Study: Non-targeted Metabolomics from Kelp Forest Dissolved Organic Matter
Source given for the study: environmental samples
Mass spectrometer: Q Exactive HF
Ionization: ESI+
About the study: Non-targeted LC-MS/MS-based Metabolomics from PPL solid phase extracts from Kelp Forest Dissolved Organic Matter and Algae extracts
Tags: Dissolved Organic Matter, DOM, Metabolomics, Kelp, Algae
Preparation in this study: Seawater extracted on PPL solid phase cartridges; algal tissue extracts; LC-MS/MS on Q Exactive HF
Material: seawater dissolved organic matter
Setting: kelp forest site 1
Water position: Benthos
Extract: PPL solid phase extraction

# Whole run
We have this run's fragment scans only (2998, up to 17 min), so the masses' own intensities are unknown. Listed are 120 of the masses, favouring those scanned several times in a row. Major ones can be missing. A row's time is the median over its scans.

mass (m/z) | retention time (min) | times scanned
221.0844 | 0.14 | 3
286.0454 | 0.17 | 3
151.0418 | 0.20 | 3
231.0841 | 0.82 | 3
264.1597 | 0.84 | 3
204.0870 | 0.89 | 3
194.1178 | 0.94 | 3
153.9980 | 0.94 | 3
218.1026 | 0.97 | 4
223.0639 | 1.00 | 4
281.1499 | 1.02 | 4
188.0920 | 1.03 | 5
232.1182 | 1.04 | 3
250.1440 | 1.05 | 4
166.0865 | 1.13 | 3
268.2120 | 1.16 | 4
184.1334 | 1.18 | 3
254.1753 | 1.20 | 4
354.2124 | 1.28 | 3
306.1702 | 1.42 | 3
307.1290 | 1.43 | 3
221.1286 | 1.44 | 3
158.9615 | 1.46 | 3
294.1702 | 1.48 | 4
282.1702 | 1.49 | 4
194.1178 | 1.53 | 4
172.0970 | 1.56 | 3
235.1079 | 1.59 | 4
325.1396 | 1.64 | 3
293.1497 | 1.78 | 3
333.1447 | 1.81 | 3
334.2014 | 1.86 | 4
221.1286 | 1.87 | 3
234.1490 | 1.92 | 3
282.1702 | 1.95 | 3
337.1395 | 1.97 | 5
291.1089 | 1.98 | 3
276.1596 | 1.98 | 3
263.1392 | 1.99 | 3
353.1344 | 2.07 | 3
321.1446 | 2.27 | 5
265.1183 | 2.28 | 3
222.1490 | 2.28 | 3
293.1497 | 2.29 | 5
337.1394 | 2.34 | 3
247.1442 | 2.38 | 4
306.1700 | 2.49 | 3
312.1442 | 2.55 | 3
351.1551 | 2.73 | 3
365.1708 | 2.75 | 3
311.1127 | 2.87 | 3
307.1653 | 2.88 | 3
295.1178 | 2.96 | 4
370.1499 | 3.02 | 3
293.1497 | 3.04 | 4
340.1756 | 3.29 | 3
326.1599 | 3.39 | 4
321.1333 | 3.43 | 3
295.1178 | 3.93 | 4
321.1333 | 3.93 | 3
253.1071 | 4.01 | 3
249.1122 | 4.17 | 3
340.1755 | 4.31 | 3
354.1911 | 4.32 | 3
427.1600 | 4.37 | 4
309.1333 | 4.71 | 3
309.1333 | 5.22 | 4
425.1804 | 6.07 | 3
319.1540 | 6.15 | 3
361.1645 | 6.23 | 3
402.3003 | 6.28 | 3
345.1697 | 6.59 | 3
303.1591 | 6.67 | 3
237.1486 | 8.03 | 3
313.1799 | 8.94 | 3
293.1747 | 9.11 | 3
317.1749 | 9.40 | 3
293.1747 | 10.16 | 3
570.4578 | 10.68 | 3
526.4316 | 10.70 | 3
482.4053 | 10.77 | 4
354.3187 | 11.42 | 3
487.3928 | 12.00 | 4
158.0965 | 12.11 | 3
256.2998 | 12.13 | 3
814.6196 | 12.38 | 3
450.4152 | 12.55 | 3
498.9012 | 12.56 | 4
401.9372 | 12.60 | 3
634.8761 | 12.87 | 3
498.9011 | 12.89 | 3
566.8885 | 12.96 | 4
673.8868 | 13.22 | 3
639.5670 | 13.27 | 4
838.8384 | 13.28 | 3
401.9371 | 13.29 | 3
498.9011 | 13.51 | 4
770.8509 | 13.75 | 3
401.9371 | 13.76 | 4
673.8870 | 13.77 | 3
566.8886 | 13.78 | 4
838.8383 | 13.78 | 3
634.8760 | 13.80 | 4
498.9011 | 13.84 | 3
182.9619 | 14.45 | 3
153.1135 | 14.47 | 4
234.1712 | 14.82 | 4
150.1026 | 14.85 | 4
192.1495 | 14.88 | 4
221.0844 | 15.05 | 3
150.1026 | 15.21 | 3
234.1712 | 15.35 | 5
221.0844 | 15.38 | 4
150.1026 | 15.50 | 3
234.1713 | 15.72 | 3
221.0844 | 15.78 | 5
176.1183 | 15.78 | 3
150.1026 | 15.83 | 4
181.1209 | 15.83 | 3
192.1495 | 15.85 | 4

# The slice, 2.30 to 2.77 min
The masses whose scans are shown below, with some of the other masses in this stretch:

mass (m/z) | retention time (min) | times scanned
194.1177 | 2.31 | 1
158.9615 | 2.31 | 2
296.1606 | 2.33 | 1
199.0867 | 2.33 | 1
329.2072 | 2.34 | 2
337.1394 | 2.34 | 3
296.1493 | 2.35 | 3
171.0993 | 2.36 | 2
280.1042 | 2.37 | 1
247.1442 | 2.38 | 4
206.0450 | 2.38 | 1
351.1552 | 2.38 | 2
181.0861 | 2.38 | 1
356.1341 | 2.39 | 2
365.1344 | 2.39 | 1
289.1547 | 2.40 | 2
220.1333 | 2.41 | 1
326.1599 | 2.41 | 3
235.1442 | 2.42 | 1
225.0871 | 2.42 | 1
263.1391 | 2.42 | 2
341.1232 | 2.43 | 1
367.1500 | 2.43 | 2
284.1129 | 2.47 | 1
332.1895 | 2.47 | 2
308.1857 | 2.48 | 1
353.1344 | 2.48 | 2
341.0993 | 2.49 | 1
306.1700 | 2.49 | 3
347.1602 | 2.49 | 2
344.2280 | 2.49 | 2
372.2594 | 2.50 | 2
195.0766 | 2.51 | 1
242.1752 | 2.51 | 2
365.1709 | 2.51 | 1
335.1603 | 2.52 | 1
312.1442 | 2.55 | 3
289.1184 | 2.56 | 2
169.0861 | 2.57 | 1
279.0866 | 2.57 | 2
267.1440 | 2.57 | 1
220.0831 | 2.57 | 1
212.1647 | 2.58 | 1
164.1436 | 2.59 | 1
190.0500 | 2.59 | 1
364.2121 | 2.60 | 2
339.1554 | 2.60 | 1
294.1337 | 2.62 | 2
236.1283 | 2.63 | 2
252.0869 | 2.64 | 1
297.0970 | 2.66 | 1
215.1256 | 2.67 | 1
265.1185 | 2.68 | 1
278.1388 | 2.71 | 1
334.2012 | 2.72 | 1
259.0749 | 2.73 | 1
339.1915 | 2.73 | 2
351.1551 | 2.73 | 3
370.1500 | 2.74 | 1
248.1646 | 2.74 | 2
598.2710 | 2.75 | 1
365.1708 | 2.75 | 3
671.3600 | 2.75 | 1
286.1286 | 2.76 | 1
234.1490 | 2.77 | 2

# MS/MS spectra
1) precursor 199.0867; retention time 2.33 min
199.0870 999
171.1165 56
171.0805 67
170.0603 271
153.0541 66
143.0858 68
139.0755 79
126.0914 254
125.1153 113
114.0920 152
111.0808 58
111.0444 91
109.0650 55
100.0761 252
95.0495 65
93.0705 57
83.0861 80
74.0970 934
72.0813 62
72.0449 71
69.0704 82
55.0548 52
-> Tentative composition C12H11N2O+.

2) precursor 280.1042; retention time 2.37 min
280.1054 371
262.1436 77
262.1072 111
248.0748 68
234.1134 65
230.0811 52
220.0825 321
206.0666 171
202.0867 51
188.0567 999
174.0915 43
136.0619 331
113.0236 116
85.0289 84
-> Likely formula C11H13N5O4 ([M+H]+, ion C11H14N5O4+). Confidence 0.95. Class: Carboxylic acids and derivatives.
Peak formulas, by exact mass: 85.0289 = C4H5O2+ (loss of C7H9N5O2) | 113.0236 = C5H5O3+ (loss of C6H9N5O) | 136.0619 = C5H6N5+ (loss of C6H8O4) | 188.0567 = C8H6N5O+ (loss of C3H8O3) | 220.0825 = C9H10N5O2+ (loss of C2H4O2) | 280.1054 = C11H14N5O4+ (precursor)
Ranked candidates for C11H13N5O4 [M+H]+: COC(=O)CC(Nc1ncnc2nc[nH]c12)C(=O)OC (in silico), p=17% | none of these, p=83%

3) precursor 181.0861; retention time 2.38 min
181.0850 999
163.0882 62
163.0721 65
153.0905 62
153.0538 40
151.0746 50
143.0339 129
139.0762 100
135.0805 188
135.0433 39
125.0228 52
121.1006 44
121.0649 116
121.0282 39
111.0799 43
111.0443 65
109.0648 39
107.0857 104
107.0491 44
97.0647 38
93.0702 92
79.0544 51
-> Ion formula C10H13O3+; adduct and structure open. Confidence 1.00.
Peak formulas, by exact mass: 79.0544 = C6H7+ (loss of C4H6O3) | 93.0702 = C7H9+ (loss of C3H4O3) | 97.0647 = C6H9O+ (loss of C4H4O2) | 107.0491 = C7H7O+ (loss of C3H6O2) | 107.0857 = C8H11+ (loss of C2H2O3) | 109.0648 = C7H9O+ (loss of C3H4O2) | 111.0443 = C6H7O2+ (loss of C4H6O) | 111.0799 = C7H11O+ (loss of C3H2O2) | 121.0282 = C7H5O2+ (loss of C3H8O) | 121.0649 = C8H9O+ (loss of C2H4O2) | 125.0228 = C6H5O3+ (loss of C4H8) | 135.0805 = C9H11O+ (loss of CH2O2) | 139.0762 = C8H11O2+ (loss of C2H2O) | 153.0905 = C9H13O2+ (loss of CO) | 181.0850 = C10H13O3+ (precursor)

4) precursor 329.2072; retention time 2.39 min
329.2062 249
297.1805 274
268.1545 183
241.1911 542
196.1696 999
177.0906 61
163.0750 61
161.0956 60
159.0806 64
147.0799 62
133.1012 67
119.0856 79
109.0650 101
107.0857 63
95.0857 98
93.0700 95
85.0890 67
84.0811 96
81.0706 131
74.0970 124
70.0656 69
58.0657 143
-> C16H29N2O5+ fits the precursor's mass; [M+H]+ of C16H28N2O5. Structure not assigned.
Peak formulas, by exact mass: 58.0657 = C3H8N+ | 70.0656 = C4H8N+ | 74.0970 = C4H12N+ | 81.0706 = C6H9+ | 84.0811 = C5H10N+ | 93.0700 = C7H9+ | 95.0857 = C7H11+ | 107.0857 = C8H11+ | 109.0650 = C7H9O+ | 119.0856 = C9H11+ | 133.1012 = C10H13+ (loss of C6H16N2O5) | 147.0799 = C10H11O+ | 159.0806 = C11H11O+ | 161.0956 = C11H13O+ | 163.0750 = C10H11O2+ | 177.0906 = C11H13O2+ | 196.1696 = C12H22NO+ (loss of C4H7NO4) | 241.1911 = C13H25N2O2+ (loss of C3H4O3) | 268.1545 = C14H22NO4+ (loss of C2H7NO) | 329.2062 = C16H29N2O5+ (precursor)

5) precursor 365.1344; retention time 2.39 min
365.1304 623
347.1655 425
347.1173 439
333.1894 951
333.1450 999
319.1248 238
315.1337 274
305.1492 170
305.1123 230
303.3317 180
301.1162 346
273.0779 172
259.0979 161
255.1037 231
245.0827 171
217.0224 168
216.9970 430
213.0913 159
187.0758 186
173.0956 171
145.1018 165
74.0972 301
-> Tentative composition C17H21N2O7+.

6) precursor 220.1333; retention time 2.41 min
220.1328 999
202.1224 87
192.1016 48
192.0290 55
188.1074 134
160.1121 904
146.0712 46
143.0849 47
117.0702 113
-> Ion formula C13H18NO2+; adduct and structure open. Confidence 0.99.
Peak formulas, by exact mass: 117.0702 = C9H9+ (loss of C4H9NO2) | 143.0849 = C11H11+ (loss of C2H7NO2) | 160.1121 = C11H14N+ (loss of C2H4O2) | 188.1074 = C12H14NO+ (loss of CH4O) | 192.1016 = C11H14NO2+ (loss of C2H4) | 202.1224 = C13H16NO+ (loss of H2O) | 220.1328 = C13H18NO2+ (precursor)
Ranked candidates for C13H17NO2 [M+H]+: methyl (2S,5R)-5-benzylpyrrolidine-2-carboxylate, COC(=O)C1CCC(Cc2ccccc2)N1, p=30% | methyl 6-phenylpiperidine-2-carboxylate, COC(=O)C1CCCC(c2ccccc2)N1, p=3% | none of these, p=67%

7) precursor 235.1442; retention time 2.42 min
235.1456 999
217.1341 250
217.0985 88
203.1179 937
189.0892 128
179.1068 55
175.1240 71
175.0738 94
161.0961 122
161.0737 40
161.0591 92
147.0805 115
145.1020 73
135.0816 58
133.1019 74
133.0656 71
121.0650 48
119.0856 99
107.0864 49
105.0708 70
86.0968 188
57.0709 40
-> Ion formula C13H19N2O2+; adduct and structure open. Confidence 0.96.
Peak formulas, by exact mass: 57.0709 = C4H9+ (loss of C9H10N2O2) | 86.0968 = C5H12N+ (loss of C8H7NO2) | 105.0708 = C8H9+ (loss of C5H10N2O2) | 107.0864 = C8H11+ (loss of C5H8N2O2) | 119.0856 = C9H11+ (loss of C4H8N2O2) | 121.0650 = C8H9O+ (loss of C5H10N2O) | 133.0656 = C9H9O+ (loss of C4H10N2O) | 133.1019 = C10H13+ (loss of C3H6N2O2) | 135.0816 = C9H11O+ (loss of C4H8N2O) | 145.1020 = C11H13+ (loss of C2H6N2O2) | 147.0805 = C10H11O+ (loss of C3H8N2O) | 161.0961 = C11H13O+ (loss of C2H6N2O) | 175.1240 = C11H15N2+ (loss of C2H4O2) | 179.1068 = C11H15O2+ (loss of C2H4N2) | 203.1179 = C12H15N2O+ (loss of CH4O) | 217.1341 = C13H17N2O+ (loss of H2O) | 235.1456 = C13H19N2O2+ (precursor)

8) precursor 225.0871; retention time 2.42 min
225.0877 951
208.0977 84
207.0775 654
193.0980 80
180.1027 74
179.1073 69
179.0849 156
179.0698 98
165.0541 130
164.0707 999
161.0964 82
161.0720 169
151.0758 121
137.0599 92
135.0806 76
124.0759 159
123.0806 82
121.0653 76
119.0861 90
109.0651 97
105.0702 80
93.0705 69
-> Likely formula C10H12N2O4 ([M+H]+, ion C10H13N2O4+). Confidence 0.79.
Peak formulas, by exact mass: 93.0705 = C7H9+ (loss of C3H4N2O4) | 105.0702 = C8H9+ (loss of C2H4N2O4) | 109.0651 = C7H9O+ (loss of C3H4N2O3) | 119.0861 = C9H11+ (loss of CH2N2O4) | 121.0653 = C8H9O+ (loss of C2H4N2O3) | 123.0806 = C8H11O+ (loss of C2H2N2O3) | 124.0759 = C7H10NO+ (loss of C3H3NO3) | 135.0806 = C9H11O+ (loss of CH2N2O3) | 137.0599 = C8H9O2+ (loss of C2H4N2O2) | 151.0758 = C9H11O2+ (loss of CH2N2O2) | 161.0720 = C9H9N2O+ (loss of CH2O2 + H2O) | 164.0707 = C9H10NO2+ (loss of CH3NO2) | 165.0541 = C9H9O3+ (loss of CH4N2O) | 207.0775 = C10H11N2O3+ (loss of H2O) | 225.0877 = C10H13N2O4+ (precursor)

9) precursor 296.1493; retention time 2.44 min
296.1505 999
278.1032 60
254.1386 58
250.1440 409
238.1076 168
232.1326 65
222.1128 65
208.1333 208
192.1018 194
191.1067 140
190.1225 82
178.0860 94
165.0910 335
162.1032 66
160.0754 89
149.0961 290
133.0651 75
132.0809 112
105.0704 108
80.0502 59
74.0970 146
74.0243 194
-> Likely formula C15H21NO5 ([M+H]+, ion C15H22NO5+). Confidence 0.88.
Peak formulas, by exact mass: 74.0243 = C2H4NO2+ | 74.0970 = C4H12N+ | 80.0502 = C5H6N+ | 105.0704 = C8H9+ (loss of C7H13NO5) | 132.0809 = C9H10N+ (loss of C6H12O5) | 133.0651 = C9H9O+ (loss of C6H13NO4) | 149.0961 = C10H13O+ (loss of C5H9NO4) | 160.0754 = C10H10NO+ (loss of C5H12O4) | 165.0910 = C10H13O2+ (loss of C5H9NO3) | 178.0860 = C10H12NO2+ (loss of C5H10O3) | 190.1225 = C12H16NO+ (loss of C3H6O4) | 191.1067 = C12H15O2+ (loss of C3H7NO3) | 192.1018 = C11H14NO2+ (loss of C4H8O3) | 208.1333 = C12H18NO2+ (loss of C3H4O3) | 222.1128 = C12H16NO3+ (loss of C3H6O2) | 238.1076 = C12H16NO4+ (loss of C3H6O) | 250.1440 = C14H20NO3+ (loss of CH2O2) | 254.1386 = C13H20NO4+ (loss of C2H2O) | 296.1505 = C15H22NO5+ (precursor)

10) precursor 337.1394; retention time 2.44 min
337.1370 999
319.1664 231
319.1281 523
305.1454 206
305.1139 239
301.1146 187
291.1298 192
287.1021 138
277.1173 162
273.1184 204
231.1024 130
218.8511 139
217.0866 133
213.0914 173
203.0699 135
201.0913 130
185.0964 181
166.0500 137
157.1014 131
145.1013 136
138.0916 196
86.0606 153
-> Losses from the precursor: CH4O to 305.1139. Low-mass fragments fit 157.1014 C12H13+, 145.1013 C11H13+, 138.0916 C8H12NO+, 86.0606 C4H8NO+.

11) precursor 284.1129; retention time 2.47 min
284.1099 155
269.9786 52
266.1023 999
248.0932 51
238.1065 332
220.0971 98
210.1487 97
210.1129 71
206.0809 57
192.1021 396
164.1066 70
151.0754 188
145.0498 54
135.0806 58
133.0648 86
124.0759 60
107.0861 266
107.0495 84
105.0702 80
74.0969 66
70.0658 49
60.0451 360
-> Likely formula C13H17NO6 ([M+H]+, ion C13H18NO6+). Confidence 0.95.
Peak formulas, by exact mass: 60.0451 = C2H6NO+ | 70.0658 = C4H8N+ | 74.0969 = C4H12N+ | 105.0702 = C8H9+ (loss of C5H9NO6) | 107.0495 = C7H7O+ (loss of C6H11NO5) | 107.0861 = C8H11+ (loss of C5H7NO6) | 124.0759 = C7H10NO+ (loss of C6H8O5) | 133.0648 = C9H9O+ (loss of C4H9NO5) | 135.0806 = C9H11O+ (loss of C4H7NO5) | 145.0498 = C6H9O4+ (loss of C7H9NO2) | 151.0754 = C9H11O2+ (loss of C4H7NO4) | 164.1066 = C10H14NO+ (loss of C3H4O5) | 192.1021 = C11H14NO2+ (loss of C2H4O4) | 206.0809 = C11H12NO3+ (loss of C2H6O3) | 210.1129 = C11H16NO3+ (loss of C2H2O3) | 220.0971 = C12H14NO3+ (loss of CH2O2 + H2O) | 248.0932 = C13H14NO4+ (loss of 2 H2O) | 266.1023 = C13H16NO5+ (loss of H2O)

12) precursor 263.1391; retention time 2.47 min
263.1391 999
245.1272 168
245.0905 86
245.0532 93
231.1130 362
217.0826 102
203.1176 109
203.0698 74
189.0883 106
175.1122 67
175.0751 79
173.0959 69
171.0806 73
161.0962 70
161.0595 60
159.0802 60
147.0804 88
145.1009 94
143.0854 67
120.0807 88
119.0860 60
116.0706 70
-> Ion formula C14H19N2O3+; adduct and structure open. Confidence 0.98.
Peak formulas, by exact mass: 116.0706 = C5H10NO2+ (loss of C9H9NO) | 119.0860 = C9H11+ (loss of C5H8N2O3) | 120.0807 = C8H10N+ (loss of C6H9NO3) | 143.0854 = C11H11+ (loss of C3H8N2O3) | 145.1009 = C11H13+ (loss of C3H6N2O3) | 147.0804 = C10H11O+ (loss of C4H8N2O2) | 159.0802 = C11H11O+ (loss of C3H8N2O2) | 161.0595 = C10H9O2+ (loss of C4H10N2O) | 161.0962 = C11H13O+ (loss of C3H6N2O2) | 171.0806 = C12H11O+ (loss of C2H8N2O2) | 173.0959 = C12H13O+ (loss of C2H6N2O2) | 175.0751 = C11H11O2+ (loss of C3H8N2O) | 175.1122 = C12H15O+ (loss of C2H4N2O2) | 203.0698 = C12H11O3+ (loss of C2H8N2) | 203.1176 = C12H15N2O+ (loss of C2H4O2) | 231.1130 = C13H15N2O2+ (loss of CH4O) | 263.1391 = C14H19N2O3+ (precursor)

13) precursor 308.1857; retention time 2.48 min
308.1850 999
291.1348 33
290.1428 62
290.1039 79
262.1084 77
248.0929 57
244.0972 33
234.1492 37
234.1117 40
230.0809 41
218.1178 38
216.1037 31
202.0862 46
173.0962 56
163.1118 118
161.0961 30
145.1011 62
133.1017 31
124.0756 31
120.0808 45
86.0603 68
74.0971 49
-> Ion formula C17H26NO4+; adduct and structure open. Confidence 0.92.
Peak formulas, by exact mass: 74.0971 = C4H12N+ | 86.0603 = C4H8NO+ | 120.0808 = C8H10N+ (loss of C9H16O4) | 124.0756 = C7H10NO+ (loss of C10H16O3) | 133.1017 = C10H13+ (loss of C7H13NO4) | 145.1011 = C11H13+ (loss of C6H13NO4) | 161.0961 = C11H13O+ (loss of C6H13NO3) | 163.1118 = C11H15O+ (loss of C6H11NO3) | 173.0962 = C12H13O+ (loss of C5H13NO3) | 218.1178 = C13H16NO2+ (loss of C4H10O2) | 234.1492 = C14H20NO2+ (loss of C3H6O2) | 308.1850 = C17H26NO4+ (precursor)

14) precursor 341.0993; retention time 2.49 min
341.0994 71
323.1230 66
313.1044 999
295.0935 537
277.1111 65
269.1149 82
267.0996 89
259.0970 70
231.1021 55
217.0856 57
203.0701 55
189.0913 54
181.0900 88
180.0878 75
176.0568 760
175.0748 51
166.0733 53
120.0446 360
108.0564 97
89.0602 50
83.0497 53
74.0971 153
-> Tentatively Nc1nc2ncc(CN(C=O)c3ccc(C(=O)O)cc3)nc2c(=O)[nH]1 (C15H12N6O4, [M+H]+). Confidence 0.52.
Peak formulas, by exact mass: 83.0497 = C5H7O+ | 108.0564 = C5H6N3+ | 120.0446 = C7H6NO+ | 166.0733 = C6H8N5O+ (loss of C9H5NO3) | 176.0568 = C7H6N5O+ (loss of C8H7NO3) | 267.0996 = C13H11N6O+ (loss of C2H2O3) | 269.1149 = C13H13N6O+ (loss of C2O3) | 295.0935 = C14H11N6O2+ (loss of CH2O2) | 313.1044 = C14H13N6O3+ (loss of CO) | 341.0994 = C15H13N6O4+ (precursor)
Ranked candidates for C15H12N6O4 [M+H]+: Nc1nc2ncc(CN(C=O)c3ccc(C(=O)O)cc3)nc2c(=O)[nH]1, p=52% | Nc1nc2ncc(CNc3ccc(C(=O)C(=O)O)cc3)nc2c(=O)[nH]1, p=5% | none of these, p=43%

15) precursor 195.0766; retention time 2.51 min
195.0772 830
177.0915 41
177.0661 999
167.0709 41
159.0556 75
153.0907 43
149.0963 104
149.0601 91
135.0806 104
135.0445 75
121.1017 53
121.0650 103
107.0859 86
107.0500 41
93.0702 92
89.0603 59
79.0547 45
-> Likely formula C9H10N2O3 ([M+H]+, ion C9H11N2O3+). Confidence 0.87.
Peak formulas, by exact mass: 79.0547 = C6H7+ (loss of C3H4N2O3) | 93.0702 = C7H9+ (loss of C2H2N2O3) | 107.0500 = C7H7O+ (loss of C2H4N2O2) | 107.0859 = C8H11+ (loss of CN2O3) | 121.0650 = C8H9O+ (loss of CH2N2O2) | 135.0445 = C8H7O2+ (loss of CH4N2O) | 159.0556 = C9H7N2O+ (loss of 2 H2O) | 177.0661 = C9H9N2O2+ (loss of H2O) | 195.0772 = C9H11N2O3+ (precursor)

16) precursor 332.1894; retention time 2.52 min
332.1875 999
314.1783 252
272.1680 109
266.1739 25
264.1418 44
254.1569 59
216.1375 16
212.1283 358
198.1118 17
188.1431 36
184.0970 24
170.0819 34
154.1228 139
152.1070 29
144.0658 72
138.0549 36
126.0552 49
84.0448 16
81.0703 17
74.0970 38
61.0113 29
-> Candidate ion formulas, none certain: C16H30NO4S+, score 0.86. Top candidate: [M+H]+ of C16H29NO4S. Assuming C16H30NO4S+: fragments: 314.1783 C16H28NO3S+, 272.1680 C14H26NO2S+, 264.1418 C15H22NOS+, 212.1283 C11H18NO3+, 188.1431 C13H18N+, 184.0970 C9H14NO3+, 170.0819 C8H12NO3+, 154.1228 C9H16NO+, 152.1070 C9H14NO+, 144.0658 C6H10NO3+, 138.0549 C7H8NO2+, 126.0552 C6H8NO2+, 84.0448 C4H6NO+, 81.0703 C6H9+, 74.0970 C4H12N+, 61.0113 C2H5S+. Losses from the precursor: H2O to 314.1783, C2H4O2 to 272.1680.

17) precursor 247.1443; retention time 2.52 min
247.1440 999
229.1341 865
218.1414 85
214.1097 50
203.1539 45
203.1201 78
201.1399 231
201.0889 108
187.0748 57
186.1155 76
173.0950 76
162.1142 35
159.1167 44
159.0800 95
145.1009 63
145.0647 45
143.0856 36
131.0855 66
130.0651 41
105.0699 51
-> Ion formula C14H19N2O2+; adduct and structure open. Confidence 0.98.
Peak formulas, by exact mass: 105.0699 = C8H9+ (loss of C6H10N2O2) | 130.0651 = C9H8N+ (loss of C5H11NO2) | 131.0855 = C10H11+ (loss of C4H8N2O2) | 143.0856 = C11H11+ (loss of C3H8N2O2) | 145.0647 = C10H9O+ (loss of C4H10N2O) | 145.1009 = C11H13+ (loss of C3H6N2O2) | 159.0800 = C11H11O+ (loss of C3H8N2O) | 159.1167 = C12H15+ (loss of C2H4N2O2) | 201.1399 = C13H17N2+ (loss of CH2O2) | 203.1539 = C13H19N2+ (loss of CO2) | 229.1341 = C14H17N2O+ (loss of H2O) | 247.1440 = C14H19N2O2+ (precursor)

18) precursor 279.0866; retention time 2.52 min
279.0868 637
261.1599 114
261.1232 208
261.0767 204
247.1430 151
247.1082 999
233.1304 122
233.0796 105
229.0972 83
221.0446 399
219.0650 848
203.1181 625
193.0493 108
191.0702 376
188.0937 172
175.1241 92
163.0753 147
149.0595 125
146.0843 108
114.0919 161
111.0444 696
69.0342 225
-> Ion formula C14H15O6+; adduct and structure open. Confidence 0.99.
Peak formulas, by exact mass: 69.0342 = C4H5O+ | 111.0444 = C6H7O2+ (loss of C8H8O4) | 149.0595 = C9H9O2+ (loss of C5H6O4) | 163.0753 = C10H11O2+ (loss of C4H4O4) | 191.0702 = C11H11O3+ (loss of C3H4O3) | 193.0493 = C10H9O4+ (loss of C4H6O2) | 219.0650 = C12H11O4+ (loss of C2H4O2) | 221.0446 = C11H9O5+ (loss of C3H6O) | 261.0767 = C14H13O5+ (loss of H2O) | 279.0868 = C14H15O6+ (precursor)

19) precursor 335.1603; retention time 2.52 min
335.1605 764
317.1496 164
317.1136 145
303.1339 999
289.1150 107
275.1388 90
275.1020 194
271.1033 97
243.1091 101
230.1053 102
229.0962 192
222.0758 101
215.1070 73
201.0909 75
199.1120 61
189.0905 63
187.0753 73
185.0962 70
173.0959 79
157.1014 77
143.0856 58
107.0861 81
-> Ion formula C17H23N2O5+; adduct and structure open. Confidence 0.90.
Peak formulas, by exact mass: 107.0861 = C8H11+ | 143.0856 = C11H11+ (loss of C6H12N2O5) | 157.1014 = C12H13+ (loss of C5H10N2O5) | 173.0959 = C12H13O+ (loss of C5H10N2O4) | 185.0962 = C13H13O+ (loss of C4H10N2O4) | 187.0753 = C12H11O2+ (loss of C5H12N2O3) | 199.1120 = C14H15O+ (loss of C3H8N2O4) | 201.0909 = C13H13O2+ (loss of C4H10N2O3) | 215.1070 = C14H15O2+ (loss of C3H8N2O3) | 222.0758 = C11H12NO4+ (loss of C6H11NO) | 230.1053 = C13H14N2O2+• | 275.1388 = C15H19N2O3+ (loss of C2H4O2) | 303.1339 = C16H19N2O4+ (loss of CH4O) | 317.1496 = C17H21N2O4+ (loss of H2O) | 335.1605 = C17H23N2O5+ (precursor)

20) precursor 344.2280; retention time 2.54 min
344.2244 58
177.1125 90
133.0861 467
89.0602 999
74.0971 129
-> C14H30O8, seen as [M+NH4]+; assigned to heptaethylene glycol, OCCOCCOCCOCCOCCOCCOCCO. Confidence 0.94. Class: Organooxygen compounds.
Peak formulas, by exact mass: 89.0602 = C4H9O2+ (*CCOCCO) | 133.0861 = C6H13O3+ (*CCOCCOCCO) | 177.1125 = C8H17O4+ (*CCOCCOCCOCCO)
Ranked candidates for C14H30O8 [M+NH4]+: heptaethylene glycol, OCCOCCOCCOCCOCCOCCOCCO, p=94% | none of these, p=6%

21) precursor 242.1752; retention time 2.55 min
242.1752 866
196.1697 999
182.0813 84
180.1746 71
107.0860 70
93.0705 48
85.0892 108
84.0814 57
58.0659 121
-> Likely formula C13H23NO3 ([M+H]+, ion C13H24NO3+). Confidence 0.84.
Peak formulas, by exact mass: 58.0659 = C3H8N+ (loss of C10H16O3) | 84.0814 = C5H10N+ (loss of C8H14O3) | 93.0705 = C7H9+ (loss of C6H15NO3) | 107.0860 = C8H11+ (loss of C5H13NO3) | 180.1746 = C12H22N+ (loss of CH2O3) | 196.1697 = C12H22NO+ (loss of CH2O2) | 242.1752 = C13H24NO3+ (precursor)

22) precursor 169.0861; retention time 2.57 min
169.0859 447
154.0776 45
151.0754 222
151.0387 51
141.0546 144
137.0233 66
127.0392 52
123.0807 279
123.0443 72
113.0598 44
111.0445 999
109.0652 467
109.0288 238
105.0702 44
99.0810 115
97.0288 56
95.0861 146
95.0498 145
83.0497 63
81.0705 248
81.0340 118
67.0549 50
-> Likely formula C9H12O3 ([M+H]+, ion C9H13O3+). Confidence 0.82.
Peak formulas, by exact mass: 67.0549 = C5H7+ (loss of C4H6O3) | 81.0340 = C5H5O+ (loss of C4H8O2) | 81.0705 = C6H9+ (loss of C3H4O3) | 83.0497 = C5H7O+ (loss of C4H6O2) | 95.0498 = C6H7O+ (loss of C3H6O2) | 95.0861 = C7H11+ (loss of C2H2O3) | 97.0288 = C5H5O2+ (loss of C4H8O) | 99.0810 = C6H11O+ (loss of C3H2O2) | 105.0702 = C8H9+ (loss of CH2O2 + H2O) | 109.0288 = C6H5O2+ (loss of C3H8O) | 109.0652 = C7H9O+ (loss of C2H4O2) | 111.0445 = C6H7O2+ (loss of C3H6O) | 113.0598 = C6H9O2+ (loss of C3H4O) | 123.0443 = C7H7O2+ (loss of C2H6O) | 123.0807 = C8H11O+ (loss of CH2O2) | 127.0392 = C6H7O3+ (loss of C3H6) | 141.0546 = C7H9O3+ (loss of C2H4) | 151.0754 = C9H11O2+ (loss of H2O) | 169.0859 = C9H13O3+ (precursor)

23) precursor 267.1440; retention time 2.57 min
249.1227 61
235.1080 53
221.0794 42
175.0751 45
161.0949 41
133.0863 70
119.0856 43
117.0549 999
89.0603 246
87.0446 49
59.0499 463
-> Likely formula C11H22O7 ([M+H]+, ion C11H23O7+). Confidence 0.99. Class: Carboxylic acids and derivatives.
Peak formulas, by exact mass: 59.0499 = C3H7O+ | 87.0446 = C4H7O2+ (loss of C7H16O5) | 89.0603 = C4H9O2+ (loss of C7H14O5) | 117.0549 = C5H9O3+ (loss of C6H14O4) | 119.0856 = C9H11+ | 133.0863 = C6H13O3+ (loss of C5H10O4)

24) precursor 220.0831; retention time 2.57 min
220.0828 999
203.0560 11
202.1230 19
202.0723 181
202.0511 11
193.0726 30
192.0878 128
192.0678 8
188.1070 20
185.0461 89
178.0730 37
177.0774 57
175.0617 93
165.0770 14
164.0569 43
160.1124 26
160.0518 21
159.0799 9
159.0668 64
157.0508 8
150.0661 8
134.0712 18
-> C9H9N5O2, [M+H]+, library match (level 2). SMILES CCC(=O)c1cnc2[nH]c(N)nc(=O)c2n1.
Peak formulas, by exact mass: 134.0712 = C7H8N3+ (loss of C2H2N2O2) | 150.0661 = C7H8N3O+ (loss of C2H2N2O) | 157.0508 = C8H5N4+ (loss of CH5NO2) | 159.0668 = C8H7N4+ (loss of CH3NO2) | 160.0518 = C8H6N3O+ (loss of CH4N2O) | 164.0569 = C6H6N5O+ (*c1cnc2[nH]c(N)nc(=O)c2n1) | 165.0770 = C7H9N4O+ (loss of C2HNO) | 175.0617 = C8H7N4O+ (loss of CH3NO) | 177.0774 = C8H9N4O+ (loss of HNCO) | 178.0730 = C7H8N5O+ (loss of C2H2O) | 185.0461 = C9H5N4O+ (loss of H2O + NH3) | 192.0878 = C8H10N5O+ (loss of CO) | 193.0726 = C8H9N4O2+ (loss of HCN) | 202.0723 = C9H8N5O+ (loss of H2O) | 203.0560 = C9H7N4O2+ (loss of NH3) | 220.0828 = C9H10N5O2+ (precursor)

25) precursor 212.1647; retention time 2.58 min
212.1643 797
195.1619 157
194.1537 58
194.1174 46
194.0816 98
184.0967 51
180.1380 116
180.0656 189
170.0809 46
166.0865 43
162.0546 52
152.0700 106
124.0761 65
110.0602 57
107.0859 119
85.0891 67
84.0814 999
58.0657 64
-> Ion formula C12H22NO2+; adduct and structure open. Confidence 0.99.
Peak formulas, by exact mass: 58.0657 = C3H8N+ (loss of C9H14O2) | 84.0814 = C5H10N+ (loss of C7H12O2) | 107.0859 = C8H11+ (loss of C4H11NO2) | 110.0602 = C6H8NO+ (loss of C6H14O) | 124.0761 = C7H10NO+ (loss of C5H12O) | 180.1380 = C11H18NO+ (loss of CH4O) | 194.1537 = C12H20NO+ (loss of H2O) | 212.1643 = C12H22NO2+ (precursor)

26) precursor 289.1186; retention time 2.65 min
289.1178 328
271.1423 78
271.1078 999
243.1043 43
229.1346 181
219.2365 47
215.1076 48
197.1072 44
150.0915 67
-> Ion formula C15H17N2O4+; adduct and structure open. Confidence 0.99.
Peak formulas, by exact mass: 150.0915 = C9H12NO+ (loss of C6H5NO3) | 197.1072 = C13H13N2+ (loss of C2H4O4) | 215.1076 = C14H15O2+ (loss of CH2N2O2) | 271.1078 = C15H15N2O3+ (loss of H2O) | 289.1178 = C15H17N2O4+ (precursor)

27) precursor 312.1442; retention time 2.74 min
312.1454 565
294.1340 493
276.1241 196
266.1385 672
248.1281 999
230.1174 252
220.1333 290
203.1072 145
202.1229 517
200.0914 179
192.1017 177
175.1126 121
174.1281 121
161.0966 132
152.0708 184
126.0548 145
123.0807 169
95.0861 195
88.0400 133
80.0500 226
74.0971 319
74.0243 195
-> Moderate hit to 3-Pyrrolidineacetic acid, 2-carboxy-4-[(1Z,3E,5R)-5-carboxy-1-methyl-1,3-hexadien-1-yl]-, (2S,3S,4S)-, CC(=CC=CC(C)C(=O)O)C1CNC(C(=O)O)C1CC(=O)O; C15H21NO6 as [M+H]+. The formula is firmer than the structure.
Peak formulas, by exact mass: 74.0243 = C2H4NO2+ | 80.0500 = C5H6N+ | 88.0400 = C3H6NO2+ | 95.0861 = C7H11+ | 126.0548 = C6H8NO2+ (loss of C9H14O4) | 152.0708 = C8H10NO2+ (loss of C7H12O4) | 161.0966 = C11H13O+ (loss of C4H9NO5) | 174.1281 = C12H16N+ (loss of C3H6O6) | 175.1126 = C12H15O+ (loss of C3H7NO5) | 192.1017 = C11H14NO2+ (loss of C4H8O4) | 202.1229 = C13H16NO+ (loss of C2H6O5) | 203.1072 = C13H15O2+ (loss of C2H7NO4) | 220.1333 = C13H18NO2+ (loss of C2H4O4) | 230.1174 = C14H16NO2+ | 248.1281 = C14H18NO3+ (loss of CH2O2 + H2O) | 266.1385 = C14H20NO4+ (loss of CH2O2) | 276.1241 = C15H18NO4+ (loss of 2 H2O) | 294.1340 = C15H20NO5+ (loss of H2O) | 312.1454 = C15H22NO6+ (precursor)

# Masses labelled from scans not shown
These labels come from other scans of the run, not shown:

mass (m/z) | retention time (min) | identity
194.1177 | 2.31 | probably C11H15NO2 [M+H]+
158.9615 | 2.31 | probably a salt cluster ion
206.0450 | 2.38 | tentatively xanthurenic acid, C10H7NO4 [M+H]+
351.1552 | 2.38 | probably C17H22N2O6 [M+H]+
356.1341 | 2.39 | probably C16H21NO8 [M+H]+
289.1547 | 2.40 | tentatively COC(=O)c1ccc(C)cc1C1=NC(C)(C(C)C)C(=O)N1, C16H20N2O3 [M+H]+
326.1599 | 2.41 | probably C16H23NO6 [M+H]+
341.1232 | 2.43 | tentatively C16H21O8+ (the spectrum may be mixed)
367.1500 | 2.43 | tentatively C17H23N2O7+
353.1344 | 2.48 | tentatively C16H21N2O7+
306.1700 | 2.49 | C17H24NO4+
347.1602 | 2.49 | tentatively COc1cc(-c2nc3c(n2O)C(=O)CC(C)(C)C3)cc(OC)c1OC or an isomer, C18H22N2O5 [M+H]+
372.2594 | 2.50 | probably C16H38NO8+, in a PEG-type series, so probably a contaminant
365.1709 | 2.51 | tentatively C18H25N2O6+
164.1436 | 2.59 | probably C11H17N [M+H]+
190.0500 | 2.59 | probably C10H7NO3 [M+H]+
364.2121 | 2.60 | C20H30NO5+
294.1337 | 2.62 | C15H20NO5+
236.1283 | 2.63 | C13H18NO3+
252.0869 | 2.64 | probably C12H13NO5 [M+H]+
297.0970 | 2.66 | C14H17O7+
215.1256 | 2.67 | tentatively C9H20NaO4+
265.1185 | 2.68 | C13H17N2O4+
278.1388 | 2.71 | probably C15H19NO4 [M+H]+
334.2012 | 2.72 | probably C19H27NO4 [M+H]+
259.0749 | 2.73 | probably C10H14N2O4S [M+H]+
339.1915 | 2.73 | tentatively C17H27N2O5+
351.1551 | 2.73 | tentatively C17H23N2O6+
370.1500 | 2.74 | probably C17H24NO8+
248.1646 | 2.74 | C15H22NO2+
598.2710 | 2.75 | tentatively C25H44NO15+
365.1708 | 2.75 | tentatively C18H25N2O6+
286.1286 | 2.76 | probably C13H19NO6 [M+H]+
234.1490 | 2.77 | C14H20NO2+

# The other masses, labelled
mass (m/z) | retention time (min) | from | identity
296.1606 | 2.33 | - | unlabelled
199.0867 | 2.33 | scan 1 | tentatively C12H11N2O+
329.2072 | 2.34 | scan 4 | probably C16H28N2O5 [M+H]+
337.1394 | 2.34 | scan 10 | unlabelled
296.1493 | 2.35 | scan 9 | probably C15H21NO5 [M+H]+
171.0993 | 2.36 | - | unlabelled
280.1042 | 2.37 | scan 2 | probably C11H13N5O4 [M+H]+
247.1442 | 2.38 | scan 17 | C14H19N2O2+
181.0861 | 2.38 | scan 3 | C10H13O3+
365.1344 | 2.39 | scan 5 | tentatively C17H21N2O7+
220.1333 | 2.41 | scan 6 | C13H18NO2+
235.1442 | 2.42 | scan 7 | C13H19N2O2+
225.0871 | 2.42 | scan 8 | probably C10H12N2O4 [M+H]+
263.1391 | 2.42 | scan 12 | C14H19N2O3+
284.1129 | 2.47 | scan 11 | probably C13H17NO6 [M+H]+
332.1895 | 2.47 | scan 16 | unlabelled
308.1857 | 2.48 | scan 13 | C17H26NO4+
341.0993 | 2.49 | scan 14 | tentatively Nc1nc2ncc(CN(C=O)c3ccc(C(=O)O)cc3)nc2c(=O)[nH]1, C15H12N6O4 [M+H]+
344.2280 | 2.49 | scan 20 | heptaethylene glycol, C14H30O8 [M+NH4]+, usually a lab contaminant
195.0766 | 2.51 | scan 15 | probably C9H10N2O3 [M+H]+
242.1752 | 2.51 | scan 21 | probably C13H23NO3 [M+H]+
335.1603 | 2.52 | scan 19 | C17H23N2O5+
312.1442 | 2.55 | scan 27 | tentatively 3-Pyrrolidineacetic acid, 2-carboxy-4-[(1Z,3E,5R)-5-carboxy-1-methyl-1,3-hexadien-1-yl]-, (2S,3S,4S)- or an isomer, C15H21NO6 [M+H]+
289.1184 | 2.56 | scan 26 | C15H17N2O4+
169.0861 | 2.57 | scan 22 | probably C9H12O3 [M+H]+
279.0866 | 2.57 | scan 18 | C14H15O6+
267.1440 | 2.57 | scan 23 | probably C11H22O7 [M+H]+
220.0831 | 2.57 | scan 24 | putatively CCC(=O)c1cnc2[nH]c(N)nc(=O)c2n1, C9H9N5O2 [M+H]+
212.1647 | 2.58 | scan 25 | C12H22NO2+
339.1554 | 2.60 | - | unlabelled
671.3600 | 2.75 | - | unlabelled